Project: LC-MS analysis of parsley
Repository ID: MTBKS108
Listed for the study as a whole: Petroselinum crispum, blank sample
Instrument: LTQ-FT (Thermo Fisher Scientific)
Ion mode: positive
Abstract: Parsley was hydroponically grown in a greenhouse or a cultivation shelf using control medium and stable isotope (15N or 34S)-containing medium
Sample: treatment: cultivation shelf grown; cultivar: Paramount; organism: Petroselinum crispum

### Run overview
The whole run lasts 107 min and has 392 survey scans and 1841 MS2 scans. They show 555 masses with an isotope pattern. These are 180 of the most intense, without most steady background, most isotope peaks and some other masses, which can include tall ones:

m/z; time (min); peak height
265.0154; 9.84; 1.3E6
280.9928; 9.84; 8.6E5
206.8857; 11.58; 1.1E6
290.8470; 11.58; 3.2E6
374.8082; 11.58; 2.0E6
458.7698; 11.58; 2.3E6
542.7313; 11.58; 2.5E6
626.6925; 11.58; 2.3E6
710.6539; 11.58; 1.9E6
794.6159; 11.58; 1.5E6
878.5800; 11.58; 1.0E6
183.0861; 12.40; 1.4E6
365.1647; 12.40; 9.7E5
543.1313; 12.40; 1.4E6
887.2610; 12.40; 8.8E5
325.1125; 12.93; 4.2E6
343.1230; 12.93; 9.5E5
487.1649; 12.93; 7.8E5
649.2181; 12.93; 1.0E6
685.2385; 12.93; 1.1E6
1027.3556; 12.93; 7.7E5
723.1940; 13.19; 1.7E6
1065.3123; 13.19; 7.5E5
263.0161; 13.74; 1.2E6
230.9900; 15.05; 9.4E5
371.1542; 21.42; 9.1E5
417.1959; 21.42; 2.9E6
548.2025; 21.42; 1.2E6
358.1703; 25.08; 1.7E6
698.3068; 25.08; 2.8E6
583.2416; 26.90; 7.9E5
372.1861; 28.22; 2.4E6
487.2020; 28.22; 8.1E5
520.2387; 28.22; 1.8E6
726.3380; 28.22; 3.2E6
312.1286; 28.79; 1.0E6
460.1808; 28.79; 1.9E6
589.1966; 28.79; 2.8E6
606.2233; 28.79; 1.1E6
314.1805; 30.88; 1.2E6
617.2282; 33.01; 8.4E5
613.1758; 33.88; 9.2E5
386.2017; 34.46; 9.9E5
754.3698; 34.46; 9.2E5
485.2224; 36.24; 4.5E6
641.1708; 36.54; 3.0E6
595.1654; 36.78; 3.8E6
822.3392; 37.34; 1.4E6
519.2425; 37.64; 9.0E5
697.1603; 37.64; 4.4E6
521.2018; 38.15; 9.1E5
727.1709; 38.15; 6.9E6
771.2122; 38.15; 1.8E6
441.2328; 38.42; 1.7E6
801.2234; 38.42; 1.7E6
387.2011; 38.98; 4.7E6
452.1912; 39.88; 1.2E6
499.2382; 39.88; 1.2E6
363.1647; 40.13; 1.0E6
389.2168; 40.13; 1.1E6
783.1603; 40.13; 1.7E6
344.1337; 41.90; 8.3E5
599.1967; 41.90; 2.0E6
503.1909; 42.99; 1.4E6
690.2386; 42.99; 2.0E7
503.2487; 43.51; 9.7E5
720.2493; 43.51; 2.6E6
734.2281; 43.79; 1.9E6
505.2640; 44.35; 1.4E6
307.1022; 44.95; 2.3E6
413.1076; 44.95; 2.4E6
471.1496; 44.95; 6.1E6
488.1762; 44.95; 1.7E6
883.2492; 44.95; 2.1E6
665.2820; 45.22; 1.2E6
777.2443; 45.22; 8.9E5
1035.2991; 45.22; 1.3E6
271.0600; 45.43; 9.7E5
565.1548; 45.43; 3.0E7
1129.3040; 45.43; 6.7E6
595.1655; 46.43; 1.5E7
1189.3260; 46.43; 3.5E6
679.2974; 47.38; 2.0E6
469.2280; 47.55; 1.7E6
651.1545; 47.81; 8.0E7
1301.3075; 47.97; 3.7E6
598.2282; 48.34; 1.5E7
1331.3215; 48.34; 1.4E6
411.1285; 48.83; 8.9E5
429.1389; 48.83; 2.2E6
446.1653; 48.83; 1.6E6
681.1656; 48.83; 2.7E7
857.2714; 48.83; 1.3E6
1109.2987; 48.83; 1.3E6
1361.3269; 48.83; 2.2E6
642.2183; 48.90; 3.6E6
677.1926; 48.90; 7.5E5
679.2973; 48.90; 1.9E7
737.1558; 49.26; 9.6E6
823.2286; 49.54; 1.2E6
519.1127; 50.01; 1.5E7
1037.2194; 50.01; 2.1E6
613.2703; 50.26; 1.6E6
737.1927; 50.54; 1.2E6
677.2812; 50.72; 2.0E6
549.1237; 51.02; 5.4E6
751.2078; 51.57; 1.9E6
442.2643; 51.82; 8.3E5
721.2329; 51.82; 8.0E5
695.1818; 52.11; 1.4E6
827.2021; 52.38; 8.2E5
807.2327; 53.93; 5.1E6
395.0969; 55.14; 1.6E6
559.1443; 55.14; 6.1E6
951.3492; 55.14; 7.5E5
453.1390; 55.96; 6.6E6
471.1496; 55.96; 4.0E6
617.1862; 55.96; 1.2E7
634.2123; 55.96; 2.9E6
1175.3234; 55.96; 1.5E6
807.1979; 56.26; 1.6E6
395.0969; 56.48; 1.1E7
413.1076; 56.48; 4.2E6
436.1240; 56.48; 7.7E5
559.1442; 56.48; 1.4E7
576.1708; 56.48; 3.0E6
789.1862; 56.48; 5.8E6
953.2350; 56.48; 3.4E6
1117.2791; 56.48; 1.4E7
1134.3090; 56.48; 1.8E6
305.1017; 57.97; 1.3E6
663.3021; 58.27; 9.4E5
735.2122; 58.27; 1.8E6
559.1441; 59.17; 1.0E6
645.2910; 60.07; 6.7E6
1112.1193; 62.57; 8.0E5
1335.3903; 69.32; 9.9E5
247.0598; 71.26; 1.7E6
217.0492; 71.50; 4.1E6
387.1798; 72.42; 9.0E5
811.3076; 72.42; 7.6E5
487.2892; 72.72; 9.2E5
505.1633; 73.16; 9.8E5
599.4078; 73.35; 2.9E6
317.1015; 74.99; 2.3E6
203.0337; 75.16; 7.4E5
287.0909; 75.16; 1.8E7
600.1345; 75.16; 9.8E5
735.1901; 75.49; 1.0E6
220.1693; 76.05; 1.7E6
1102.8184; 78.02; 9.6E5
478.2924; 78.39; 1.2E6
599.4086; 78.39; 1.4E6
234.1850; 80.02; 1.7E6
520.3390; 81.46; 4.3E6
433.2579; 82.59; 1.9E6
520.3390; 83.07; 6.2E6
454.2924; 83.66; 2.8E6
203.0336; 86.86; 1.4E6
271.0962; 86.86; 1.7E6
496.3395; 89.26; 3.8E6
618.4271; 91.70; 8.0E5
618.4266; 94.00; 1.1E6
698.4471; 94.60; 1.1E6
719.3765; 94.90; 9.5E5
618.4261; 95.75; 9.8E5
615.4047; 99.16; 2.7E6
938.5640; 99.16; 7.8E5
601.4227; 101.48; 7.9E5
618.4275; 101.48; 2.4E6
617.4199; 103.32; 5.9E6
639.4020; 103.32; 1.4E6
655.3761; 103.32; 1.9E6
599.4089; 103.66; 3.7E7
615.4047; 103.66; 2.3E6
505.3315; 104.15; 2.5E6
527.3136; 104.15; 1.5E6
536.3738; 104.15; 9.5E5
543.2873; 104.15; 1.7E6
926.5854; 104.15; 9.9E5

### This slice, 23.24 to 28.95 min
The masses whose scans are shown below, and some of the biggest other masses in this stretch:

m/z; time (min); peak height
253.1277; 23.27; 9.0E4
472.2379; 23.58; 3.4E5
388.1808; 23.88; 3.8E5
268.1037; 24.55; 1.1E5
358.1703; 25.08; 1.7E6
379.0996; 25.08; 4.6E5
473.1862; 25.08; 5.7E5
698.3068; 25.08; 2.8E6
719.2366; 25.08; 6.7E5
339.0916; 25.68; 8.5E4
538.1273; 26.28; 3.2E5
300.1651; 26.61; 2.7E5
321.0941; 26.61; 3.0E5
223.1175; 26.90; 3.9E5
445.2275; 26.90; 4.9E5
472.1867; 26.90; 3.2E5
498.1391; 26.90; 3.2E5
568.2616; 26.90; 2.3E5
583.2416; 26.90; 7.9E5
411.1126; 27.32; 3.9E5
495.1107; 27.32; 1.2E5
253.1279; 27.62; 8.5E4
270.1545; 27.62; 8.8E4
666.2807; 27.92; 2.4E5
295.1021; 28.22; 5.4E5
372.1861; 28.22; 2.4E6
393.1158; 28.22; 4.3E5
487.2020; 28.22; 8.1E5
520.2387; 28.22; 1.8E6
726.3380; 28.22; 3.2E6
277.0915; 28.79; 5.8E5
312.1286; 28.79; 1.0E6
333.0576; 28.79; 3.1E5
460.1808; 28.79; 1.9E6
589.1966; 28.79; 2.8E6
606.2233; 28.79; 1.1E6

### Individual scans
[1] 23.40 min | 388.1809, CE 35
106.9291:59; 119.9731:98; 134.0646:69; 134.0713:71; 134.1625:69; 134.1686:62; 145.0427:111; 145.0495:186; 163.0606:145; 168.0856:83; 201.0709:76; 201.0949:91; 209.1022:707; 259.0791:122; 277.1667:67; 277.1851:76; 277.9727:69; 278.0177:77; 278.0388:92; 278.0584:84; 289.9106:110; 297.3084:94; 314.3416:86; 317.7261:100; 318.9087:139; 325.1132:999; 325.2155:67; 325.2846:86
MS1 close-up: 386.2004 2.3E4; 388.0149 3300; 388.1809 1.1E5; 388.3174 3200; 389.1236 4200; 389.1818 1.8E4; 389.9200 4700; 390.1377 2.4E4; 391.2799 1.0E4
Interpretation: Ion formula probably C14H30NO11+. Estimated probability 0.83.
Annotated peaks: 325.1132 = C12H21O10+; 209.1022 = C8H17O6+; 163.0606 = C6H11O5+; 145.0495 = C6H9O4+

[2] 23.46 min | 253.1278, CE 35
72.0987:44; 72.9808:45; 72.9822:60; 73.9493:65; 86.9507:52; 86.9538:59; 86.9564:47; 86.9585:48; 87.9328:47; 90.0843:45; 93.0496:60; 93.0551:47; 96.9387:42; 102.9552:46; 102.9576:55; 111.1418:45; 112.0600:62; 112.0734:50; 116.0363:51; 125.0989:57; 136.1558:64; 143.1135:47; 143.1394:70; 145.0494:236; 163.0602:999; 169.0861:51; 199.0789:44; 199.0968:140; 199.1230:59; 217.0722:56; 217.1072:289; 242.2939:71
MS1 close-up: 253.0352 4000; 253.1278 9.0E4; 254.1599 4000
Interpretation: Ion formula probably C10H21O7+. Estimated probability 0.58.
Annotated peaks: 217.1072 = C10H17O5+ (loss of 2 H2O); 199.0968 = C10H15O4+ (loss of 3 H2O); 169.0861 = C9H13O3+; 163.0602 = C6H11O5+ (loss of C4H10O2); 93.0551 = C3H9O3+
Possible structures for C10H20O7 [M+H]+ (probability): 2,3-Butanediol glucoside, CC(O)C(C)OC1OC(CO)C(O)C(O)C1O (4%); OCC(O)CCC1OC(CO)C(O)C(O)C1O (4%); 2-(1-ethoxyethoxy)-6-(hydroxymethyl)oxane-3,4,5-triol, CCOC(C)OC1OC(CO)C(O)C(O)C1O (4%); other (88%)

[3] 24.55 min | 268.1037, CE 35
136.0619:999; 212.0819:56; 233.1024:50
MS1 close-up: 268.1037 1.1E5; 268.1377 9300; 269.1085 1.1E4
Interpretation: The ion is C10H14N5O4+. Estimated probability 1.00.
Annotated peaks: 136.0619 = C5H6N5+
Possible structures for C10H13N5O4 [M+H]+ (probability): Adenosine, Nc1ncnc2c1ncn2C1OC(CO)C(O)C1O (34%); 2-(hydroxymethyl)-5-(2-imino-1H-purin-9-yl)oxolane-3,4-diol, N=c1nc2c(c[nH]1)ncn2C1OC(CO)C(O)C1O (6%); other (60%)

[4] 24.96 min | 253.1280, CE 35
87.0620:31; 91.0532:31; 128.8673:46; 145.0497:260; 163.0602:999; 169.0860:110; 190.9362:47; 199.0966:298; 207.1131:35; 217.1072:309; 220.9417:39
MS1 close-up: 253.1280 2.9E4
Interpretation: C10H21O7+; most likely C10H20O7 as [M+H]+. No structure assigned. Estimated probability 0.80.
Annotated peaks: 217.1072 = C10H17O5+ (loss of 2 H2O); 199.0966 = C10H15O4+ (loss of 3 H2O); 169.0860 = C9H13O3+; 163.0602 = C6H11O5+ (loss of C4H10O2)
Possible structures for C10H20O7 [M+H]+ (probability): OCC(O)CCC1OC(CO)C(O)C(O)C1O (8%); 2,3-Butanediol glucoside, CC(O)C(C)OC1OC(CO)C(O)C(O)C1O (5%); 2-(1-ethoxyethoxy)-6-(hydroxymethyl)oxane-3,4,5-triol, CCOC(C)OC1OC(CO)C(O)C(O)C1O (4%); other (83%)

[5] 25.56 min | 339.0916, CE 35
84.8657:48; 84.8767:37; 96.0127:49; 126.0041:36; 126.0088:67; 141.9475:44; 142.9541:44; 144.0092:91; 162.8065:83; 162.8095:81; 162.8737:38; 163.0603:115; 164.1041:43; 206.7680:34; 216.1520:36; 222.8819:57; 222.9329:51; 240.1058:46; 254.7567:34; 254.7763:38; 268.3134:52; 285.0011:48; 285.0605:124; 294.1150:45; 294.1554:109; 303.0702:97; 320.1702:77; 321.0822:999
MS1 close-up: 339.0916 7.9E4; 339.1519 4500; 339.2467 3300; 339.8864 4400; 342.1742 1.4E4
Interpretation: Neutral losses: H2O to 321.0822, 3 H2O to 285.0605, C6H8O6 to 163.0603. Candidate ion formulas, none certain: C12H19O11+ 0.80. Under C12H19O11+: assigned ions: 321.0822 C12H17O10+, 303.0702 C12H15O9+, 285.0605 C12H13O8+, 163.0603 C6H11O5+. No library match.

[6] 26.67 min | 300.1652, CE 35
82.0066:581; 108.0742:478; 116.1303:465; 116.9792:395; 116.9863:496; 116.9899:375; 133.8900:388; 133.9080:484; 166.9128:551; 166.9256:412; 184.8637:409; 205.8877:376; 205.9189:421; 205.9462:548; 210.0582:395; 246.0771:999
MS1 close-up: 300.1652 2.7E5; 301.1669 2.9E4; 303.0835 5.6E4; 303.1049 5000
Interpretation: Ion formula probably C11H26NO8+. Another ion of the same compound would help confirm this. Some main peaks are unassigned, so the spectrum may be mixed.

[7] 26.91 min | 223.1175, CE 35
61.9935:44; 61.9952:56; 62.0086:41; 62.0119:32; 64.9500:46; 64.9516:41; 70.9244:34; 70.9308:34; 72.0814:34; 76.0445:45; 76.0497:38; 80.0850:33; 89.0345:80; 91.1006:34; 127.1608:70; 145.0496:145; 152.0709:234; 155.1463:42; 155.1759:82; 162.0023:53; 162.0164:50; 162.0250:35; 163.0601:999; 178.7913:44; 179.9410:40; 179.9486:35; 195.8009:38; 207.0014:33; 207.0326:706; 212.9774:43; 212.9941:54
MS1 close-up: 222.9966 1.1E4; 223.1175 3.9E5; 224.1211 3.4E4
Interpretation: Ion formula probably C9H19O6+. Estimated probability 0.78.
Annotated peaks: 163.0601 = C6H11O5+ (loss of C3H8O); 145.0496 = C6H9O4+
Possible structures for C9H18O6 [M+H]+ (probability): 2-(hydroxymethyl)-6-propan-2-yloxyoxane-3,4,5-triol, CC(C)OC1OC(CO)C(O)C(O)C1O (21%); 2-(hydroxymethyl)-6-propoxyoxane-3,4,5-triol, CCCOC1OC(CO)C(O)C(O)C1O (5%); other (74%)

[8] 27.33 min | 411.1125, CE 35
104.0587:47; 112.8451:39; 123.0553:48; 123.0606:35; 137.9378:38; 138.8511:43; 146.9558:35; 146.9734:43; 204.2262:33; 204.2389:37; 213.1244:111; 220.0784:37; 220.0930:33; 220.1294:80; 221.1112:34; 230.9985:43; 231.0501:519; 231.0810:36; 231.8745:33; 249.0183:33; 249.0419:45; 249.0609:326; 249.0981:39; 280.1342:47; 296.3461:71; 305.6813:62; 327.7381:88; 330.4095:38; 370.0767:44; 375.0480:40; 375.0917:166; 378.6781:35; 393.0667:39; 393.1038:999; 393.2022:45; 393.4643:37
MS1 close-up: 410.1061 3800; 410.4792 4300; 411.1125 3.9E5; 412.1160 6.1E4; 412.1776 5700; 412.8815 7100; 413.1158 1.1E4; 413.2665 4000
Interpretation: Ion formula probably C15H23O13+. Estimated probability 0.61.
Annotated peaks: 393.1038 = C15H21O12+ (loss of H2O); 375.0917 = C15H19O11+ (loss of 2 H2O); 249.0609 = C9H13O8+; 231.0501 = C9H11O7+

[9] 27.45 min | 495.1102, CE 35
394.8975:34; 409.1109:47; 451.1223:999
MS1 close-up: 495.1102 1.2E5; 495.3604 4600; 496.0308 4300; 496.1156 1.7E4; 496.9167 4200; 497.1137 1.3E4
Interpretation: Neutral losses: CO2 to 451.1223. Candidate ion formulas, none certain: C15H28O16P+ 0.52; C26H23O8S+ 0.34; C20H24NaO13+ 0.13. Top candidate: [M+H]+ of C15H27O16P. Under C15H28O16P+: assigned product ions: 451.1223 C14H28O14P+, 409.1109 C12H26O13P+. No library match.

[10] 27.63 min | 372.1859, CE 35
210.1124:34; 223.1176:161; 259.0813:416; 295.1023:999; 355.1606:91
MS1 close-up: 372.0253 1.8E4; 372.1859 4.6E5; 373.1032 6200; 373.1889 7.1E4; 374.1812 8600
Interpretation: C14H30NO10+; most likely C14H26O10 as [M+NH4]+. No structure assigned. Estimated probability 0.97. Likely class: Organooxygen compounds.
Annotated peaks: 355.1606 = C14H27O10+ (loss of NH3); 295.1023 = C11H19O9+; 259.0813 = C11H15O7+; 223.1176 = C9H19O6+
Possible structures for C14H26O10 [M+NH4]+ (probability): CC(C)OC1OC(COC2OCC(O)C(O)C2O)C(O)C(O)C1O (16%); CC(C)OC1OC(COC2OCC(O)(CO)C2O)C(O)C(O)C1O (15%); CCCOC1OC(CO)C(O)C(O)C1OC1OCC(O)C(O)C1O (10%); CC(C)OC1OC(COC2OC(CO)C(O)C2O)C(O)C(O)C1O (5%); other (54%)

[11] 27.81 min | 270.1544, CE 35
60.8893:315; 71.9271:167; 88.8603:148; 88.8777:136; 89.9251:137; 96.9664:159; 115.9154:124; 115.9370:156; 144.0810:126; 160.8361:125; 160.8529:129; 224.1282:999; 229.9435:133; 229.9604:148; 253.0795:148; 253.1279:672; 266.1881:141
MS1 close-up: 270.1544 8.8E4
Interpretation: This mass peaks at the same time as that of scan 4, and the two masses fit one molecule, C10H20O7, as [M+H]+ there and [M+NH4]+ here. Going by this scan only: Neutral losses: NH3 to 253.1279. No formula scored well. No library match.

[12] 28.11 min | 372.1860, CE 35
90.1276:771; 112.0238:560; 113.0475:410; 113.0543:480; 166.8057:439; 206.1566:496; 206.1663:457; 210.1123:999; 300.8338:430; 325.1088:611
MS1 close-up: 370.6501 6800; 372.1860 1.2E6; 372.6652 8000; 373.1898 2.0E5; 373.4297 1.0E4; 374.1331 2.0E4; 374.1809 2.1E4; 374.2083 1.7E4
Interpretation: The ion is C14H30NO10+. This scan alone may not settle the call. Some main peaks are unassigned, so the spectrum may be mixed.

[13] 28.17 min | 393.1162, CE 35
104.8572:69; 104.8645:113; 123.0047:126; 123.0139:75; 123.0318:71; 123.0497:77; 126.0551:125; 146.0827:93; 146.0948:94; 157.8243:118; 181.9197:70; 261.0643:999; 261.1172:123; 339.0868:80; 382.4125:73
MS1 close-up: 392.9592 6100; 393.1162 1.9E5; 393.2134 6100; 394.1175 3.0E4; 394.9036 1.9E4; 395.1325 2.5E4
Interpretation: This mass peaks at the same time as that of scan 10, and the two masses fit one molecule, C14H26O10, as [M+NH4]+ there and [M+K]+ here. That would make the ion C14H26KO10+.

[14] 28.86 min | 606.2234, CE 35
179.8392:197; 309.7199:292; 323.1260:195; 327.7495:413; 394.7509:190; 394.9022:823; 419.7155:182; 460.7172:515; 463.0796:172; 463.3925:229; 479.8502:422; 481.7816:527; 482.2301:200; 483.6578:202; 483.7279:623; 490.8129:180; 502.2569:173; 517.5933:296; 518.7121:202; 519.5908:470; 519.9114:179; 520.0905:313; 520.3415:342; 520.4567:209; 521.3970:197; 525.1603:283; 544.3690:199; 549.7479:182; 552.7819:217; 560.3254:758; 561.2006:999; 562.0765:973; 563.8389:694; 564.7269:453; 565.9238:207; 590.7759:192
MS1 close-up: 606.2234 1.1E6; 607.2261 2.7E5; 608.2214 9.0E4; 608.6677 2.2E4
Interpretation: Neutral losses: CH3NO to 561.2006. No formula scored well. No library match.

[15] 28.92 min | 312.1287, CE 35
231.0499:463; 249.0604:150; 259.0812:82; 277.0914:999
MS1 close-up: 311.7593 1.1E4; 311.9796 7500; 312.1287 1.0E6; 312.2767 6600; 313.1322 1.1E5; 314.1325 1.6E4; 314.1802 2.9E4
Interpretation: C11H22NO9+; most likely C11H18O9 as [M+NH4]+. No structure assigned. Estimated probability 0.94.
Annotated peaks: 277.0914 = C11H17O8+ (loss of H2O + NH3); 259.0812 = C11H15O7+ (loss of 2 H2O + NH3); 249.0604 = C9H13O8+; 231.0499 = C9H11O7+

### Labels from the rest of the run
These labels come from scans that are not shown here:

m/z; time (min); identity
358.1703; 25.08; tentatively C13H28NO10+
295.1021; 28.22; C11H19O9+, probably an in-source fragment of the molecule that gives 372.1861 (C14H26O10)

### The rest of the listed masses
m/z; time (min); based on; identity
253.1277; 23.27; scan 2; tentatively C10H21O7+
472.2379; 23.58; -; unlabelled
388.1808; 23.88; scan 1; tentatively C14H30NO11+
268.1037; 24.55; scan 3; C10H14N5O4+
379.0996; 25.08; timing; probably [M+K]+ of the molecule that gives 358.1703 (tentatively C13H24O10)
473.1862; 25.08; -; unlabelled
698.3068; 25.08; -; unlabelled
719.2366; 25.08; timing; probably [2M+K]+ of the molecule that gives 358.1703 (tentatively C13H24O10)
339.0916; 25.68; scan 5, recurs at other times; unlabelled (perhaps background, or a peak's tail)
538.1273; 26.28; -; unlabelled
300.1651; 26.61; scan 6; tentatively C11H26NO8+ (the spectrum may be mixed)
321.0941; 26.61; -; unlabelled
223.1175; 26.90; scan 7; tentatively C9H19O6+
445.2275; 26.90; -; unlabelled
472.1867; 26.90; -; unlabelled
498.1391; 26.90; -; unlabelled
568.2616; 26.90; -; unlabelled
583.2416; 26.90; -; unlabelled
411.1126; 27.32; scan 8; tentatively C15H23O13+
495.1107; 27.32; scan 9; unlabelled
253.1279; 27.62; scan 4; probably C10H20O7 [M+H]+
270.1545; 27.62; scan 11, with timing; probably [M+NH4]+ of the molecule that gives 253.1279 (C10H20O7)
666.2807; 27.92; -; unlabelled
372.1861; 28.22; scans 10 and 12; probably C14H26O10 [M+NH4]+
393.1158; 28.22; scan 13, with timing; probably [M+K]+ of the molecule that gives 372.1861 (C14H26O10)
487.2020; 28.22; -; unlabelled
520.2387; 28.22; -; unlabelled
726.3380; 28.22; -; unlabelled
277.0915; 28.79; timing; probably [M+H-H2O]+ of the molecule that gives 312.1286 (C11H18O9)
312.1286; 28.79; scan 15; probably C11H18O9 [M+NH4]+
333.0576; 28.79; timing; probably [M+K]+ of the molecule that gives 312.1286 (C11H18O9)
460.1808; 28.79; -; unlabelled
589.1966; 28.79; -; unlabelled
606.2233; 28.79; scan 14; unlabelled

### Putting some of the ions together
- At 25.08 min, 3 masses probably come from one molecule, C13H24O10: 358.1703 [M+NH4]+, 379.0996 [M+K]+ and 719.2366 [2M+K]+.
- At 27.62 min, 2 masses probably come from one molecule, C10H20O7: 253.1279 [M+H]+ and 270.1545 [M+NH4]+.
- At 28.22 min, 3 masses probably come from one molecule, C14H26O10: 372.1861 [M+NH4]+, 393.1158 [M+K]+ and 295.1021 fragment.
- At 28.79 min, 3 masses probably come from one molecule, C11H18O9: 312.1286 [M+NH4]+, 333.0576 [M+K]+ and 277.0915 [M+H-H2O]+.